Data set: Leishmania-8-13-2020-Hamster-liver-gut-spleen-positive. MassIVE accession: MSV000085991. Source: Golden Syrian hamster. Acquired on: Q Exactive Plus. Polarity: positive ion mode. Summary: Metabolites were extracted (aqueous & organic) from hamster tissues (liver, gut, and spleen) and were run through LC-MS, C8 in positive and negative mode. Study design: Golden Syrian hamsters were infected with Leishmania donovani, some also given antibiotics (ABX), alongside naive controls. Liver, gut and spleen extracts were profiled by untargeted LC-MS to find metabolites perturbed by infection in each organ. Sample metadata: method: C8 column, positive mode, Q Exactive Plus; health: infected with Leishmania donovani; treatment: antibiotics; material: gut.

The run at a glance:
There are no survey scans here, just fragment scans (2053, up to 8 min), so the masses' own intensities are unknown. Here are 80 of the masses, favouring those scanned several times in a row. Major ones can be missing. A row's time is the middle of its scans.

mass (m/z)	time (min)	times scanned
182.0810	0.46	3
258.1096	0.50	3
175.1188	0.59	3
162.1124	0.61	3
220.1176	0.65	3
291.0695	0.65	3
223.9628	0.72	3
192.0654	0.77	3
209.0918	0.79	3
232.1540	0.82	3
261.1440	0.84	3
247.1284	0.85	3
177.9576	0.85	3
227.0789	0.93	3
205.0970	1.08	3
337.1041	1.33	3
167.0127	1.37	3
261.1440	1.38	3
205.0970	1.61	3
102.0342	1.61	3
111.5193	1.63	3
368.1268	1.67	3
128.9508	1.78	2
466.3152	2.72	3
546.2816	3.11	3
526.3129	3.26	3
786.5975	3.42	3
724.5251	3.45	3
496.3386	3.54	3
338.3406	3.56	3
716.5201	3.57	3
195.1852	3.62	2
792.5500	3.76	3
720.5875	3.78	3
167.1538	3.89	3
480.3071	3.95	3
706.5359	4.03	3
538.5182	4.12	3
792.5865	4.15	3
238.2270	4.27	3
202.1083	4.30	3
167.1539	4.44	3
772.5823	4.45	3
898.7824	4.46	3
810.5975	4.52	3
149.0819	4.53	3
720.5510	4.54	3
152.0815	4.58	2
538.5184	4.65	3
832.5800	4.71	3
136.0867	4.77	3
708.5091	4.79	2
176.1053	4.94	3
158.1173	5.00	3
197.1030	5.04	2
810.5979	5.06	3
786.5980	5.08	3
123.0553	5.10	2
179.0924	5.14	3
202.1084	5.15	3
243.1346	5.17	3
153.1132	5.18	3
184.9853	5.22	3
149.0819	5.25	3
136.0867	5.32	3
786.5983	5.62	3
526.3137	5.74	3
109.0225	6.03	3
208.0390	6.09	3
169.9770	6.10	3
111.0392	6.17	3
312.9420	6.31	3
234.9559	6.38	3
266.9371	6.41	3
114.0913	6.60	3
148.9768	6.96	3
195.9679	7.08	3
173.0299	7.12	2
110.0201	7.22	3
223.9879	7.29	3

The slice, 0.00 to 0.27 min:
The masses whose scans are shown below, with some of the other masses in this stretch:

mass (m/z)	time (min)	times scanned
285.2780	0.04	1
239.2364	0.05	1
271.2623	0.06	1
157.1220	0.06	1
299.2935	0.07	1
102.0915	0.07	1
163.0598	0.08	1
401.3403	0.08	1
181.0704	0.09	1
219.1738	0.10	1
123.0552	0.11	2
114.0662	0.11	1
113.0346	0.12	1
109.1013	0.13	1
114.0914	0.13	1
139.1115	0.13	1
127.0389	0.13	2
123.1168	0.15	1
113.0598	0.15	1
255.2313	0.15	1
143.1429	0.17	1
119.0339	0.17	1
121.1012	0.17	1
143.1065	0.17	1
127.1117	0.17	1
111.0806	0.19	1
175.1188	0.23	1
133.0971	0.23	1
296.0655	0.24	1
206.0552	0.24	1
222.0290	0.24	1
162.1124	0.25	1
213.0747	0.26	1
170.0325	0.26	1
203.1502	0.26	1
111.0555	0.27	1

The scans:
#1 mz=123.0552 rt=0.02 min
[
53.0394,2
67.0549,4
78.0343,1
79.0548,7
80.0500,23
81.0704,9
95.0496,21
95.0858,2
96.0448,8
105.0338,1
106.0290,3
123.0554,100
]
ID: [M+H]+ of C6H6N2O; best candidate, uncertain: Nicotinamide, NC(=O)c1cccnc1.

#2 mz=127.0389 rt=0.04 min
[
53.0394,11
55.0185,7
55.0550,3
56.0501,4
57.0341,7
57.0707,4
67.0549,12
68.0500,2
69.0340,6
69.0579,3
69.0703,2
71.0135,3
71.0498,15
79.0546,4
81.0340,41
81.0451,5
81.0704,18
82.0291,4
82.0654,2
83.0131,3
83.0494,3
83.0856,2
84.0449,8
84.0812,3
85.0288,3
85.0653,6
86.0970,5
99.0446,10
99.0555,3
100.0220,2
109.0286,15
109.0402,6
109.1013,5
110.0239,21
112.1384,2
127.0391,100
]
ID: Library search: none. No formula scored well. Mass differences fit H2O to 109.0286, CO to 99.0446, CH2O2 to 81.0340, C2H2O3 to 53.0394. Fragments with one fitting formula: 99.0446 C5H7O2+, 85.0288 C4H5O2+, 83.0494 C5H7O+, 83.0131 C4H3O2+, 82.0291 C4H4NO+, 81.0451 C4H5N2+, 81.0340 C5H5O+, 79.0546 C6H7+, 71.0498 C4H7O+, 71.0135 C3H3O2+, 69.0340 C4H5O+, 67.0549 C5H7+, 57.0341 C3H5O+, 55.0550 C4H7+, 55.0185 C3H3O+, 53.0394 C4H5+.

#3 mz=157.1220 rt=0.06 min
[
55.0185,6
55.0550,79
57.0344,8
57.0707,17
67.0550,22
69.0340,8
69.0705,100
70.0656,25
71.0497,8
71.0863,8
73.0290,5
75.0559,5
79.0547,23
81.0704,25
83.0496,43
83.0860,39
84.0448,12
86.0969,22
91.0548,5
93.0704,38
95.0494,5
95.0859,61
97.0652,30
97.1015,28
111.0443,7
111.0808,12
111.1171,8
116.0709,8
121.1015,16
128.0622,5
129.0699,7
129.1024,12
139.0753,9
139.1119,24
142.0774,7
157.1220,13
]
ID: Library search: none. No formula scored well. Mass differences fit H2O to 139.1119, 2 H2O to 121.1015, C2H6O to 111.0808, C2H4O2 to 97.1015. Fragments with one fitting formula: 111.1171 C8H15+, 111.0808 C7H11O+, 97.1015 C7H13+, 97.0652 C6H9O+, 95.0859 C7H11+, 86.0969 C5H12N+, 84.0448 C4H6NO+, 83.0860 C6H11+, 83.0496 C5H7O+, 81.0704 C6H9+, 73.0290 C3H5O2+, 71.0863 C5H11+, 71.0497 C4H7O+, 69.0705 C5H9+, 69.0340 C4H5O+, 67.0550 C5H7+, 57.0707 C4H9+, 57.0344 C3H5O+, 55.0550 C4H7+, 55.0185 C3H3O+.

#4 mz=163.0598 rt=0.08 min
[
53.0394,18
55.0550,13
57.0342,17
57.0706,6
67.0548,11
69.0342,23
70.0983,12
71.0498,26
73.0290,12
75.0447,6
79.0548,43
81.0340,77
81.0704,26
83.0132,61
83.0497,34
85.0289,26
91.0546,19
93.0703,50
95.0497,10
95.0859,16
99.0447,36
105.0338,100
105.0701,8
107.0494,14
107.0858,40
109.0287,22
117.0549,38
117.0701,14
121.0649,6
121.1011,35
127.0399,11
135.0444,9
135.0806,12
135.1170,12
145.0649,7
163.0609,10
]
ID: Composition C6H11O5+; not identified further.
Peak assignments:
  m/z 53.0394 C4H5+
  m/z 55.0550 C4H7+
  m/z 57.0342 C3H5O+
  m/z 57.0706 C4H9+
  m/z 67.0548 C5H7+
  m/z 69.0342 C4H5O+
  m/z 71.0498 C4H7O+
  m/z 73.0290 C3H5O2+
  m/z 75.0447 C3H7O2+
  m/z 81.0340 C5H5O+
  m/z 83.0132 C4H3O2+
  m/z 83.0497 C5H7O+
  m/z 85.0289 C4H5O2+
  m/z 99.0447 C5H7O2+
  m/z 109.0287 C6H5O2+
  m/z 117.0549 C5H9O3+
  m/z 127.0399 C6H7O3+
  m/z 163.0609 C6H11O5+ precursor

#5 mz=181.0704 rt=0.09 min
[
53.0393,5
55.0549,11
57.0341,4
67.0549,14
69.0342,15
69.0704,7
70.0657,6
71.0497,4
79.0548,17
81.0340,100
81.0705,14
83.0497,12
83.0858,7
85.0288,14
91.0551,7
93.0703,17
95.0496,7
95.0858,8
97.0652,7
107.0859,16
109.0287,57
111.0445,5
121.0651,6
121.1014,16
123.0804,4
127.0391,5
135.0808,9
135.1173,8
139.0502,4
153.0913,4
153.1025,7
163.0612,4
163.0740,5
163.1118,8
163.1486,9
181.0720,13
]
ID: [M+H]+ of C6H12O6; a weak lead is myo-Inositol, OC1C(O)C(O)C(O)C(O)C1O or something close to it. Class: Organooxygen compounds.
Peak assignments:
  m/z 53.0393 C4H5+
  m/z 55.0549 C4H7+
  m/z 57.0341 C3H5O+
  m/z 67.0549 C5H7+
  m/z 69.0342 C4H5O+
  m/z 69.0704 C5H9+
  m/z 71.0497 C4H7O+
  m/z 81.0340 C5H5O+
  m/z 83.0497 C5H7O+
  m/z 85.0288 C4H5O2+
  m/z 109.0287 C6H5O2+
  m/z 127.0391 C6H7O3+
  m/z 163.0612 C6H11O5+
  m/z 181.0720 C6H13O6+ precursor

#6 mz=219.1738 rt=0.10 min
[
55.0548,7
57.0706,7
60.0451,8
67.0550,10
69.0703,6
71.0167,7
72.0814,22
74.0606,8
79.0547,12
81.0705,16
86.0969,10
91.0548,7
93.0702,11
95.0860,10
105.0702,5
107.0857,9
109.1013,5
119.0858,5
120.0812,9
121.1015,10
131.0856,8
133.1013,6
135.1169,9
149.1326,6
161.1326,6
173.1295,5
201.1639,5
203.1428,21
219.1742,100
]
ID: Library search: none. No formula scored well. Mass differences fit H2O to 201.1639. Fragments with one fitting formula: 161.1326 C12H17+, 149.1326 C11H17+, 135.1169 C10H15+, 133.1013 C10H13+, 131.0856 C10H11+, 121.1015 C9H13+, 119.0858 C9H11+, 109.1013 C8H13+, 107.0857 C8H11+, 105.0702 C8H9+, 95.0860 C7H11+, 93.0702 C7H9+, 91.0548 C7H7+, 81.0705 C6H9+, 79.0547 C6H7+, 69.0703 C5H9+, 67.0550 C5H7+, 57.0706 C4H9+, 55.0548 C4H7+.

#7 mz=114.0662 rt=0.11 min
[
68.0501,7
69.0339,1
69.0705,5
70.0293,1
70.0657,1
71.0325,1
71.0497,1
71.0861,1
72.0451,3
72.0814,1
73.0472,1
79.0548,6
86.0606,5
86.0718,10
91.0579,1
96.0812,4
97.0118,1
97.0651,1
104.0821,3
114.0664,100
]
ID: [M+H]+ of C4H7N3O; a weak lead is Creatinine, CN1CC(=O)NC1=N or something close to it.

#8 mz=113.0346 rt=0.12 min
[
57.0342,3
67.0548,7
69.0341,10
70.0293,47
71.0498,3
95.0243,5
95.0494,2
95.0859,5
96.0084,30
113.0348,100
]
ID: [M+H]+ of C4H4N2O2; best candidate, uncertain: Uracil, O=c1cc[nH]c(=O)[nH]1.
Peak assignments:
  m/z 57.0342 C3H5O+
  m/z 70.0293 C3H4NO+
  m/z 95.0243 C4H3N2O+
  m/z 96.0084 C4H2NO2+
  m/z 113.0348 C4H5N2O2+ precursor
Possible structures for C4H4N2O2 [M+H]+ (probability):
  Uracil, O=c1cc[nH]c(=O)[nH]1, p=0.69
  not listed, p=0.31

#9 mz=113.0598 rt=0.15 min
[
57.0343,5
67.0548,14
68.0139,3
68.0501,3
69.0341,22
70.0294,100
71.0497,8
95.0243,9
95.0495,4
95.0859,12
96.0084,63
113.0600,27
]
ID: Ion C6H9O2+, likely [M+H]+ of C6H8O2; structure open.

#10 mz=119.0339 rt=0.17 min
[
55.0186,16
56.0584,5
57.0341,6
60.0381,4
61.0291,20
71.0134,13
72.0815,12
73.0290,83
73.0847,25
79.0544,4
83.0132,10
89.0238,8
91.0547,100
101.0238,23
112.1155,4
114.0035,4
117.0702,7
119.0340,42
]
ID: Ion C4H7O4+, likely [M+H]+ of C4H6O4; structure open.
Peak assignments:
  m/z 55.0186 C3H3O+
  m/z 57.0341 C3H5O+
  m/z 61.0291 C2H5O2+
  m/z 71.0134 C3H3O2+
  m/z 73.0290 C3H5O2+
  m/z 83.0132 C4H3O2+
  m/z 89.0238 C3H5O3+
  m/z 101.0238 C4H5O3+
  m/z 119.0340 C4H7O4+ precursor

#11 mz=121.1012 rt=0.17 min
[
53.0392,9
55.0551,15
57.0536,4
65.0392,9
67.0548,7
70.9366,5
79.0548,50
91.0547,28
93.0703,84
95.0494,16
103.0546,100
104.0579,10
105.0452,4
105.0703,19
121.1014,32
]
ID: Composition C9H13+; not identified further.
Peak assignments:
  m/z 53.0392 C4H5+
  m/z 55.0551 C4H7+
  m/z 65.0392 C5H5+
  m/z 67.0548 C5H7+
  m/z 79.0548 C6H7+
  m/z 91.0547 C7H7+
  m/z 93.0703 C7H9+
  m/z 105.0703 C8H9+
  m/z 121.1014 C9H13+ precursor
Possible structures for C9H14O [M+H-H2O]+ (probability):
  2-methylocta-3,5,7-trien-2-ol, C=CC=CC=CC(C)(C)O, p=0.12
  nona-3,5,7-trien-2-ol, CC=CC=CC=CC(C)O, p=0.09
  2,6-dimethylhept-5-en-3-yn-2-ol, CC(C)=CC#CC(C)(C)O, p=0.04
  not listed, p=0.75

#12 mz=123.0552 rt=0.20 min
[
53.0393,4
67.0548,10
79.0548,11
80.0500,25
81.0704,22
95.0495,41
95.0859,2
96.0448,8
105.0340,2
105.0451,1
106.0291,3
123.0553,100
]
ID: Composition C6H7N2O+; not identified further.

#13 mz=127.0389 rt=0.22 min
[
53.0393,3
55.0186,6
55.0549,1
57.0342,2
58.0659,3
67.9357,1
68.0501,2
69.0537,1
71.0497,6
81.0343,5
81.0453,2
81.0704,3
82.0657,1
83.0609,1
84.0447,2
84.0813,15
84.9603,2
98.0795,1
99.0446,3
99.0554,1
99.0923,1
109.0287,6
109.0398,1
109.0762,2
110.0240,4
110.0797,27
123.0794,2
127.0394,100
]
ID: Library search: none. No formula scored well. Mass differences fit H2O to 109.0287, CO to 99.0446, CH2O2 to 81.0343, C2H2O3 to 53.0393. Fragments with one fitting formula: 99.0446 C5H7O2+, 81.0453 C4H5N2+, 81.0343 C5H5O+, 71.0497 C4H7O+, 57.0342 C3H5O+, 55.0549 C4H7+, 55.0186 C3H3O+, 53.0393 C4H5+.

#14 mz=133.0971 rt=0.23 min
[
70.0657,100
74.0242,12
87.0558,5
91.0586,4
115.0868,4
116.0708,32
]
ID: [M+H]+ of C5H12N2O2, probably Ornithine, NCCCC(N)C(=O)O.
Peak assignments:
  m/z 70.0657 C4H8N+
  m/z 74.0242 C2H4NO2+
  m/z 87.0558 C3H7N2O+
  m/z 115.0868 C5H11N2O+
  m/z 116.0708 C5H10NO2+
Possible structures for C5H12N2O2 [M+H]+ (probability):
  Ornithine, NCCCC(N)C(=O)O, p=0.82
  not listed, p=0.18

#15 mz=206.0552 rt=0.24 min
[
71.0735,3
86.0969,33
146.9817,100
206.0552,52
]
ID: [M+Na]+ of C5H14NO4P, probably Phosphocholine, C[N+](C)(C)CCOP(=O)([O-])O. Class: Organic phosphoric acids and derivatives.
Peak assignments:
  m/z 86.0969 C5H12N+
  m/z 146.9817 C2H5NaO4P+
  m/z 206.0552 C5H14NNaO4P+ precursor
Possible structures for C5H14NO4P [M+Na]+ (probability):
  Phosphocholine, C[N+](C)(C)CCOP(=O)([O-])O, p=0.90
  not listed, p=0.10

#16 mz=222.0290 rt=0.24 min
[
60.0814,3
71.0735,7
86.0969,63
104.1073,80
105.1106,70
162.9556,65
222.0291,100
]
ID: Elutes with scan 15, and the two masses fit one molecule, C5H14NO4P, as [M+Na]+ there and [M+K]+ here. [M+K]+ of C5H14NO4P, probably Phosphocholine, C[N+](C)(C)CCOP(=O)([O-])O. Class: Organic phosphoric acids and derivatives.
Peak assignments:
  m/z 86.0969 C5H12N+
  m/z 104.1073 C5H14NO+ choline
  m/z 162.9556 C2H5KO4P+
  m/z 222.0291 C5H14KNO4P+ precursor
Possible structures for C5H14NO4P [M+K]+ (probability):
  Phosphocholine, C[N+](C)(C)CCOP(=O)([O-])O, p=0.81
  not listed, p=0.19

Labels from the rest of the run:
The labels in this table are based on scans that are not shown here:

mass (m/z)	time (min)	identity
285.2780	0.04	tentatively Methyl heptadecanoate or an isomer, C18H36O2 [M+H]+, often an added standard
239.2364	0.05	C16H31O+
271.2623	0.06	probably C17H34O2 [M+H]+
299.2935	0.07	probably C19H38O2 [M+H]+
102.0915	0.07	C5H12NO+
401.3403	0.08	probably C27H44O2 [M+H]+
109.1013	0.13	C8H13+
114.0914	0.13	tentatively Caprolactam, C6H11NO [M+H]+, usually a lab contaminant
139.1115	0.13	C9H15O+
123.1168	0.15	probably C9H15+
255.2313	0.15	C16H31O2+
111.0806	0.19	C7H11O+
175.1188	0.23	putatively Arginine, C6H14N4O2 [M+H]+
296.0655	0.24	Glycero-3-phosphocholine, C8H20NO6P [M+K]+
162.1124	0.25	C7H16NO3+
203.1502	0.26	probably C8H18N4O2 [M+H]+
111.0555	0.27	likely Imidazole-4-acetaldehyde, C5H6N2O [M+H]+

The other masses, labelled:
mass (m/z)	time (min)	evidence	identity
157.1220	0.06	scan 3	unknown
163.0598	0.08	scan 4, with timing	probably [M+H-H2O]+ of the molecule that gives 181.0704 (tentatively myo-Inositol or an isomer)
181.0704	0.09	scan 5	tentatively myo-Inositol or an isomer, C6H12O6 [M+H]+
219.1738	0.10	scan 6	unknown
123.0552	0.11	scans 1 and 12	tentatively Nicotinamide, C6H6N2O [M+H]+
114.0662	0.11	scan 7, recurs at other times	tentatively Creatinine or an isomer, C4H7N3O [M+H]+ (perhaps background, or a peak's tail)
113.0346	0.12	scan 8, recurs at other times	tentatively Uracil, C4H4N2O2 [M+H]+ (perhaps background, or a peak's tail)
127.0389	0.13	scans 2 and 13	unknown
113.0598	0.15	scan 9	probably C6H8O2 [M+H]+
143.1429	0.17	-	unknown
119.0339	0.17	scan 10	probably C4H6O4 [M+H]+
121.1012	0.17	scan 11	C9H13+
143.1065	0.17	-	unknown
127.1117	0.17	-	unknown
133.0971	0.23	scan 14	likely Ornithine, C5H12N2O2 [M+H]+
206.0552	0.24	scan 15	likely Phosphocholine, C5H14NO4P [M+Na]+
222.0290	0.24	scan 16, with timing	probably [M+K]+ of the molecule that gives 206.0552 (likely Phosphocholine)
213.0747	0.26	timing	probably [M+K]+ of the molecule that gives 175.1188 (putatively Arginine)
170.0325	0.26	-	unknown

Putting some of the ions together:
- At 0.09 min, 2 masses probably come from one molecule, tentatively myo-Inositol or an isomer (C6H12O6): 181.0704 [M+H]+ and 163.0598 [M+H-H2O]+.
- At 0.23 min, 2 masses probably come from one molecule, putatively Arginine (C6H14N4O2): 175.1188 [M+H]+ and 213.0747 [M+K]+.
- At 0.24 min, 2 masses probably come from one molecule, likely Phosphocholine (C5H14NO4P): 206.0552 [M+Na]+ and 222.0290 [M+K]+.